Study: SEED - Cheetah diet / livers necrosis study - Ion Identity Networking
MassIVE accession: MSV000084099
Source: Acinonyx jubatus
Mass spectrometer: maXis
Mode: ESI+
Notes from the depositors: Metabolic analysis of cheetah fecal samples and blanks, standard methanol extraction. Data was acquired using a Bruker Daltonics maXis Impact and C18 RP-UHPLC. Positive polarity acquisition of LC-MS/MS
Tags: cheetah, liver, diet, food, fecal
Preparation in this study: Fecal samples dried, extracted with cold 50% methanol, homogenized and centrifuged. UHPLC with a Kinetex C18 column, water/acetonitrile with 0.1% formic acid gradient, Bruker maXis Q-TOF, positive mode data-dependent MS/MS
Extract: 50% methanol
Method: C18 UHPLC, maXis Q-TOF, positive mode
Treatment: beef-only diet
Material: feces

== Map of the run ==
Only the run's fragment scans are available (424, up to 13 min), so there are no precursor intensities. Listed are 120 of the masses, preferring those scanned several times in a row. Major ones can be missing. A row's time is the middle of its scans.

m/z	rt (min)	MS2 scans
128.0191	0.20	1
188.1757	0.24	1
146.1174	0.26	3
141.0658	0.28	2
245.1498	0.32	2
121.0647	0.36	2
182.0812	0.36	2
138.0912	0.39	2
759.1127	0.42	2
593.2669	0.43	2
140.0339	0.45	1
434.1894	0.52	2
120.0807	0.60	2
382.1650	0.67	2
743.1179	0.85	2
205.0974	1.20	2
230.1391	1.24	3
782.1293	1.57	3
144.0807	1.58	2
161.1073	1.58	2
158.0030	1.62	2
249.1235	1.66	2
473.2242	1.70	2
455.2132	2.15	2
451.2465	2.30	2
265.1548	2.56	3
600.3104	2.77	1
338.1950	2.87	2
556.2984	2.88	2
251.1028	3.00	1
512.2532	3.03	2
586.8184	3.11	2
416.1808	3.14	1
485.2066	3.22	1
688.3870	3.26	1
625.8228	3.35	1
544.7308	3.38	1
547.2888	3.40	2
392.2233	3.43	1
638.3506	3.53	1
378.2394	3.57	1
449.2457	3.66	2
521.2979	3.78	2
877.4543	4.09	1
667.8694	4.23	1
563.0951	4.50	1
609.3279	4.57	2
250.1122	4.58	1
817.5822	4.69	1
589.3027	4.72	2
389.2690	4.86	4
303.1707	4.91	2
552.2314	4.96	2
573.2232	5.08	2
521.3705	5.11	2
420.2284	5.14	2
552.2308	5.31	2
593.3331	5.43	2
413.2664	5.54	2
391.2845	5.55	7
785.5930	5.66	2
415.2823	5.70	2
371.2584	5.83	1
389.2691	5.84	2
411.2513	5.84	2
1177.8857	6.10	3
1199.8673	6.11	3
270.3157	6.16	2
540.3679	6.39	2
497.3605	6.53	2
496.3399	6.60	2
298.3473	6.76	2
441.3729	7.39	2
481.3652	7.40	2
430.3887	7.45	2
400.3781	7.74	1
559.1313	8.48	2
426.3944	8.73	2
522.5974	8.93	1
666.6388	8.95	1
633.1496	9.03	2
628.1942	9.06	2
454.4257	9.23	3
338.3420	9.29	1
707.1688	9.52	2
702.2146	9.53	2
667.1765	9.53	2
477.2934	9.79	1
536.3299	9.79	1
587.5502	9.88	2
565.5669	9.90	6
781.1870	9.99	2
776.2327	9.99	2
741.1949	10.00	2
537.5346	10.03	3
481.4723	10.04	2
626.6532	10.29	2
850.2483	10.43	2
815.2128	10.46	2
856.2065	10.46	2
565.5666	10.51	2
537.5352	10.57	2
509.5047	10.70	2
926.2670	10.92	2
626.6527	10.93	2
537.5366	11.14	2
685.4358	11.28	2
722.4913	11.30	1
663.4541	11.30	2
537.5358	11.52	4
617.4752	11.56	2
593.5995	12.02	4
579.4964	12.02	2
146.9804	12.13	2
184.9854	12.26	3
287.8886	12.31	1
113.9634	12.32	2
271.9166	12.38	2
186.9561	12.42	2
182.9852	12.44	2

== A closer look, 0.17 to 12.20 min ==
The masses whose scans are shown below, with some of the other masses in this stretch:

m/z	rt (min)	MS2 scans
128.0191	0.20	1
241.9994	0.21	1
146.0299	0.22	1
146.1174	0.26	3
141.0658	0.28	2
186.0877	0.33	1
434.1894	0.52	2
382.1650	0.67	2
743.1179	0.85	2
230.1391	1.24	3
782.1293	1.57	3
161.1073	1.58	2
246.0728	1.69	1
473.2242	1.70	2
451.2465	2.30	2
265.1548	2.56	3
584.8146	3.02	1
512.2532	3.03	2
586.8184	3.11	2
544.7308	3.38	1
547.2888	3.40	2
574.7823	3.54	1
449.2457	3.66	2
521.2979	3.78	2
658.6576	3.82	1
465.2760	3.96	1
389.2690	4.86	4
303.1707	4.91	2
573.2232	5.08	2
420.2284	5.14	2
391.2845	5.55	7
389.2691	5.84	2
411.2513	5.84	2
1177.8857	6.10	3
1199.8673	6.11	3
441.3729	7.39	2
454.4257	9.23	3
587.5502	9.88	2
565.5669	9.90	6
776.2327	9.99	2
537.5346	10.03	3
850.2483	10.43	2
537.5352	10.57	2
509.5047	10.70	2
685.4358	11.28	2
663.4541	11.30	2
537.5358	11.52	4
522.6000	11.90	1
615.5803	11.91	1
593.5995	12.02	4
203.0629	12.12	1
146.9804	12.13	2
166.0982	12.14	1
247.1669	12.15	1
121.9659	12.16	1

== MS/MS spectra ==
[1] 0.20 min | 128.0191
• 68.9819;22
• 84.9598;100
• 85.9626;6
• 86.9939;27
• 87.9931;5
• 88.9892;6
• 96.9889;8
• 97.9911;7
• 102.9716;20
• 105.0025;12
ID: Likely inorganic or metal-containing ion. Confidence 0.80.

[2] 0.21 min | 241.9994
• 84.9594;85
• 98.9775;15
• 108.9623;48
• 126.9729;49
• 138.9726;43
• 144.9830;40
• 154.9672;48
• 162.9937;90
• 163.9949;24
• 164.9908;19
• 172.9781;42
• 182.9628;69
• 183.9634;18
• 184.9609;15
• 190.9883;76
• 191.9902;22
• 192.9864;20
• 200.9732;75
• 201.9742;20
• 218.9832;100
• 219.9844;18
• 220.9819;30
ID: Likely inorganic or metal-containing ion. Confidence 0.80.

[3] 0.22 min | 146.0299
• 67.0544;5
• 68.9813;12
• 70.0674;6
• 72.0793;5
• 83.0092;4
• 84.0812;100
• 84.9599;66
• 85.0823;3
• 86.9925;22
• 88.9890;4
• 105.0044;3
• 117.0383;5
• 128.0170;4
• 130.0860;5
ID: No annotation.

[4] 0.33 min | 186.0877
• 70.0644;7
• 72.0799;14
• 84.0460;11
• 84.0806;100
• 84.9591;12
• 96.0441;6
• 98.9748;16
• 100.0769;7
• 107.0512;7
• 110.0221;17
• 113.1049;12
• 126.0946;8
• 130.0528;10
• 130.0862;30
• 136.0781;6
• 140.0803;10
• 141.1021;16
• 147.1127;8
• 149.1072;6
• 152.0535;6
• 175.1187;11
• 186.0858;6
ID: Low-mass fragments fit 130.0862 C6H12NO2+, 96.0441 C5H6NO+, 84.0806 C5H10N+. Formula candidates: C7H12N3O3+, score 0.09.

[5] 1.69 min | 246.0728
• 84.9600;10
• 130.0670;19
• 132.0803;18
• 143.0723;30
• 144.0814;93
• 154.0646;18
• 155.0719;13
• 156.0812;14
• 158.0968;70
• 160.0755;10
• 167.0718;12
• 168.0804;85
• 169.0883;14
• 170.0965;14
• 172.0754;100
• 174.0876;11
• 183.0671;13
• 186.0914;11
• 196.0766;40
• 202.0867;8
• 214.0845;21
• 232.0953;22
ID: Low-mass fragments fit 132.0803 C9H10N+.

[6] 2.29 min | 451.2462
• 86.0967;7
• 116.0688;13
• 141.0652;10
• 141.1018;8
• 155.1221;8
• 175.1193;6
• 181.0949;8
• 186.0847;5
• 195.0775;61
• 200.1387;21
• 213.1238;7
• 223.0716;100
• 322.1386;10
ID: Low-mass fragments fit 141.0652 C6H9N2O2+, 86.0967 C5H12N+.

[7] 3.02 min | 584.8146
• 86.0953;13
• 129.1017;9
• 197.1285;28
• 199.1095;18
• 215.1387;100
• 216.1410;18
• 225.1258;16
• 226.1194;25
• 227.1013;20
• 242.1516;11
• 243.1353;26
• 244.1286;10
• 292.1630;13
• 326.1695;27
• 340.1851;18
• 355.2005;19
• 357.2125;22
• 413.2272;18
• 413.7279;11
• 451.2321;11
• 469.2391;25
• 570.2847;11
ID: Unknown.

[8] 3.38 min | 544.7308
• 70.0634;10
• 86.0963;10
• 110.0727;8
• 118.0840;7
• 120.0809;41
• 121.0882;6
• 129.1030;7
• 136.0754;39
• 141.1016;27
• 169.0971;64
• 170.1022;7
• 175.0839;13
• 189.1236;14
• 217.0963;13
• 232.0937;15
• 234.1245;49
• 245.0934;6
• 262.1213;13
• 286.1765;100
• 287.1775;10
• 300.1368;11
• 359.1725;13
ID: Low-mass fragments fit 169.0971 C8H13N2O2+, 136.0754 C8H10NO+, 120.0809 C8H10N+, 86.0963 C5H12N+.

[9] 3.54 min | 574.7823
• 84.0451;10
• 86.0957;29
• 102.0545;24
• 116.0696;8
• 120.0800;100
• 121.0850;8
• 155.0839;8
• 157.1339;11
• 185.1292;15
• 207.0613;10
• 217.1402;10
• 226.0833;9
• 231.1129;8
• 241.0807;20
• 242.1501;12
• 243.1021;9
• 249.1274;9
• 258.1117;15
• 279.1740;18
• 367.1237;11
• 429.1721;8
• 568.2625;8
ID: Low-mass fragments fit 157.1339 C8H17N2O+, 102.0545 C4H8NO2+.

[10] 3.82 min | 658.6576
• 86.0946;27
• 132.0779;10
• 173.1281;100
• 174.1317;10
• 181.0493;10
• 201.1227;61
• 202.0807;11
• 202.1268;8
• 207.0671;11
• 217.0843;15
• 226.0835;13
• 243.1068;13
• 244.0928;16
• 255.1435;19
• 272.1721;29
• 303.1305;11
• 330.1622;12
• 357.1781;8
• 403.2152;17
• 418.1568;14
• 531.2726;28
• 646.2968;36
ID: Low-mass fragments fit 173.1281 C8H17N2O2+.

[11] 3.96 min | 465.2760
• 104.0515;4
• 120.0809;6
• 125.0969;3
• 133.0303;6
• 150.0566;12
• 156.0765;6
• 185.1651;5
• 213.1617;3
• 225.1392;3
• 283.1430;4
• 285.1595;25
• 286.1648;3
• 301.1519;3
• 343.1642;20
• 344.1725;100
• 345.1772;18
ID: Low-mass fragments fit 156.0765 C6H10N3O2+, 120.0809 C8H10N+.

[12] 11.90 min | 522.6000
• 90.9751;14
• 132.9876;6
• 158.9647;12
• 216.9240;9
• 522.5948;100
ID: Best ion formula, uncertain: C36H76N+. A better scan would help confirm this.

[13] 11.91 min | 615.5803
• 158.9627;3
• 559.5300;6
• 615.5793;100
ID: Likely inorganic or metal-containing ion. A better scan would help confirm this. Confidence 0.78.

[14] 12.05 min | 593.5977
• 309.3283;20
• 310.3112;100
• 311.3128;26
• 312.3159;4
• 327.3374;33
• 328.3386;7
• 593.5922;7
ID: Best ion formula, uncertain: C38H77N2O2+. The call may need more than this one scan. Confidence 0.75.
Peak formulas, by exact mass: 310.3112: C20H40NO+ | 327.3374: C20H43N2O+ | 593.5922: precursor
Ranked candidates for C38H76N2O2 [M+H]+: 0.52 CCCCCCCCCCCCCCCCCC(=O)NCCNC(=O)CCCCCCCCCCCCCCCCC | 0.03 N-(2-aminoethyl)-N-octadecanoyloctadecanamide, CCCCCCCCCCCCCCCCCC(=O)N(CCN)C(=O)CCCCCCCCCCCCCCCCC | 0.45 none of these

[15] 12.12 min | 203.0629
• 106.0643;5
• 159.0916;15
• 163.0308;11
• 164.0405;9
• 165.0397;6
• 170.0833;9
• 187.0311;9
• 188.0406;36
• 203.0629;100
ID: Ion C11H11N2S+, likely [M+H]+ of C11H10N2S; structure open. Confidence 0.81.
Peak formulas, by exact mass: 106.0643: C7H8N+ loss of C4H3NS | 159.0916: C10H11N2+ loss of CS | 164.0405: C8H8N2S+• | 170.0833: C11H10N2+• | 188.0406: C10H8N2S+• | 203.0629: precursor
Ranked candidates: 0.27 1,6-dimethyl-[1,3]thiazolo[3,2-a]benzimidazole, Cc1ccc2c(c1)nc1scc(C)n12 as [M+H]+ | 0.15 1,4-dimethyl-[1,3]thiazolo[3,2-a]benzimidazol-4-ium, Cc1csc2n1c1ccccc1[n+]2C as [M]+ | 0.10 Cc1ccc2nc3scc(C)n3c2c1 as [M+H]+ (in silico) | 0.48 none of these

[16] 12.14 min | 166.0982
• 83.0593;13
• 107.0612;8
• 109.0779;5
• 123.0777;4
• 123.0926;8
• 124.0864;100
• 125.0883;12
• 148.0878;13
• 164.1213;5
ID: Best ion formula, uncertain: C8H12N3O+. A better scan would help confirm this. Confidence 0.63.
Peak formulas, by exact mass: 107.0612: C6H7N2+ loss of C2H5NO | 124.0864: C6H10N3+ loss of C2H2O

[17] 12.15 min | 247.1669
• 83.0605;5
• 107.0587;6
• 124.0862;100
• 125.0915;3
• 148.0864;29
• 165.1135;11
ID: Best ion formula, uncertain: C12H19N6+. Confidence 0.74.
Peak formulas, by exact mass: 83.0605: C4H7N2+ loss of C8H12N4 | 124.0862: C6H10N3+ loss of C6H9N3 | 148.0864: C8H10N3+ loss of C4H9N3 | 165.1135: C8H13N4+ loss of C4H6N2

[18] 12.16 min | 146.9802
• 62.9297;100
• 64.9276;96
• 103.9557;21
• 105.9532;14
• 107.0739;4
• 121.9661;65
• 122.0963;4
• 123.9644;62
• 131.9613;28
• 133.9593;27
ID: Likely inorganic or metal-containing ion. Confidence 0.80.

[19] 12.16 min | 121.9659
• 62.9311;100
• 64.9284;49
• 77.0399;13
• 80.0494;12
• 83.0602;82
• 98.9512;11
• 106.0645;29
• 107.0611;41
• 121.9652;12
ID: Likely inorganic or metal-containing ion. Confidence 0.80.

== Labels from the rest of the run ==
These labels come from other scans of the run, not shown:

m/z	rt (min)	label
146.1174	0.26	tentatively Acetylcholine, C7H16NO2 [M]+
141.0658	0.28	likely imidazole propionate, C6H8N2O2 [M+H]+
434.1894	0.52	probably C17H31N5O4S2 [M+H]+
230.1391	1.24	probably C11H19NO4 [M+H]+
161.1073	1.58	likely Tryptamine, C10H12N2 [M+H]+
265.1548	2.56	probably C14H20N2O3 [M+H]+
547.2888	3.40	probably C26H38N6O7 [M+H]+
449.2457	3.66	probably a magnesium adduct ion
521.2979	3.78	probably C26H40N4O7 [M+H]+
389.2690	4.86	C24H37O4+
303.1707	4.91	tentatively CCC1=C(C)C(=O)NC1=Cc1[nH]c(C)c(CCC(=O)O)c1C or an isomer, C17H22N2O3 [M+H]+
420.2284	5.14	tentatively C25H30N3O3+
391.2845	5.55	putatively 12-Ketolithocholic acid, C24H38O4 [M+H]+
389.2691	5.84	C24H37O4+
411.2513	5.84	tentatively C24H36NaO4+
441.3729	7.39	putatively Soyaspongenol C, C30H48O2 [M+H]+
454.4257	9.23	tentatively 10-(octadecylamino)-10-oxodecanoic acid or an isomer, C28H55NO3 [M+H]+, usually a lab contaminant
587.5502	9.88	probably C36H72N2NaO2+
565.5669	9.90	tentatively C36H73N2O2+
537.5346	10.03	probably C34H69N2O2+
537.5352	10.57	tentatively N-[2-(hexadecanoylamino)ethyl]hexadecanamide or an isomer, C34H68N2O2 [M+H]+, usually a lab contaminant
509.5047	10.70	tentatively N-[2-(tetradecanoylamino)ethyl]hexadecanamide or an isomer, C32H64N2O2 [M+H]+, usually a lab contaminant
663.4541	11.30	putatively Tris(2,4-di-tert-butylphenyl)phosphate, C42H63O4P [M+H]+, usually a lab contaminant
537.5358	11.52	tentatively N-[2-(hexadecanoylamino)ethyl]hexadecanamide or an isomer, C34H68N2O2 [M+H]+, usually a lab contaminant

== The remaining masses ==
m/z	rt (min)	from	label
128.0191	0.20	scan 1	probably an inorganic or metal-containing ion
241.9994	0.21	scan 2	probably an inorganic or metal-containing ion
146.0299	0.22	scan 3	no label
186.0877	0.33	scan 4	no label
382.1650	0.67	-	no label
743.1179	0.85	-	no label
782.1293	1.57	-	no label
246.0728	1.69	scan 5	no label
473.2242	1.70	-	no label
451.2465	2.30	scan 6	no label
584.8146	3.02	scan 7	no label
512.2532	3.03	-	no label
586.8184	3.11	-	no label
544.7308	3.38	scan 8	no label
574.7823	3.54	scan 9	no label
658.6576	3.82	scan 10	no label
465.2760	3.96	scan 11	no label
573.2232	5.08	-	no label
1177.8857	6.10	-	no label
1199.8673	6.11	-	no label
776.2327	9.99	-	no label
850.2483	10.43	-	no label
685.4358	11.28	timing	probably [M+Na]+ of the molecule that gives 663.4541 (putatively Tris(2,4-di-tert-butylphenyl)phosphate), usually a lab contaminant
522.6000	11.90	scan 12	tentatively C36H76N+
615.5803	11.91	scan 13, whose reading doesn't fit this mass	no label
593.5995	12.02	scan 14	tentatively C38H77N2O2+
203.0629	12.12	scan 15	probably C11H10N2S [M+H]+
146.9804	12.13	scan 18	probably an inorganic or metal-containing ion
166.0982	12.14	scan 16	tentatively C8H12N3O+
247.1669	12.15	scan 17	tentatively C12H19N6+
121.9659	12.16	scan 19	probably an inorganic or metal-containing ion

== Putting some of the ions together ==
- At 11.30 min, 2 masses probably come from one molecule, putatively Tris(2,4-di-tert-butylphenyl)phosphate (C42H63O4P), usually a lab contaminant: 663.4541 [M+H]+ and 685.4358 [M+Na]+.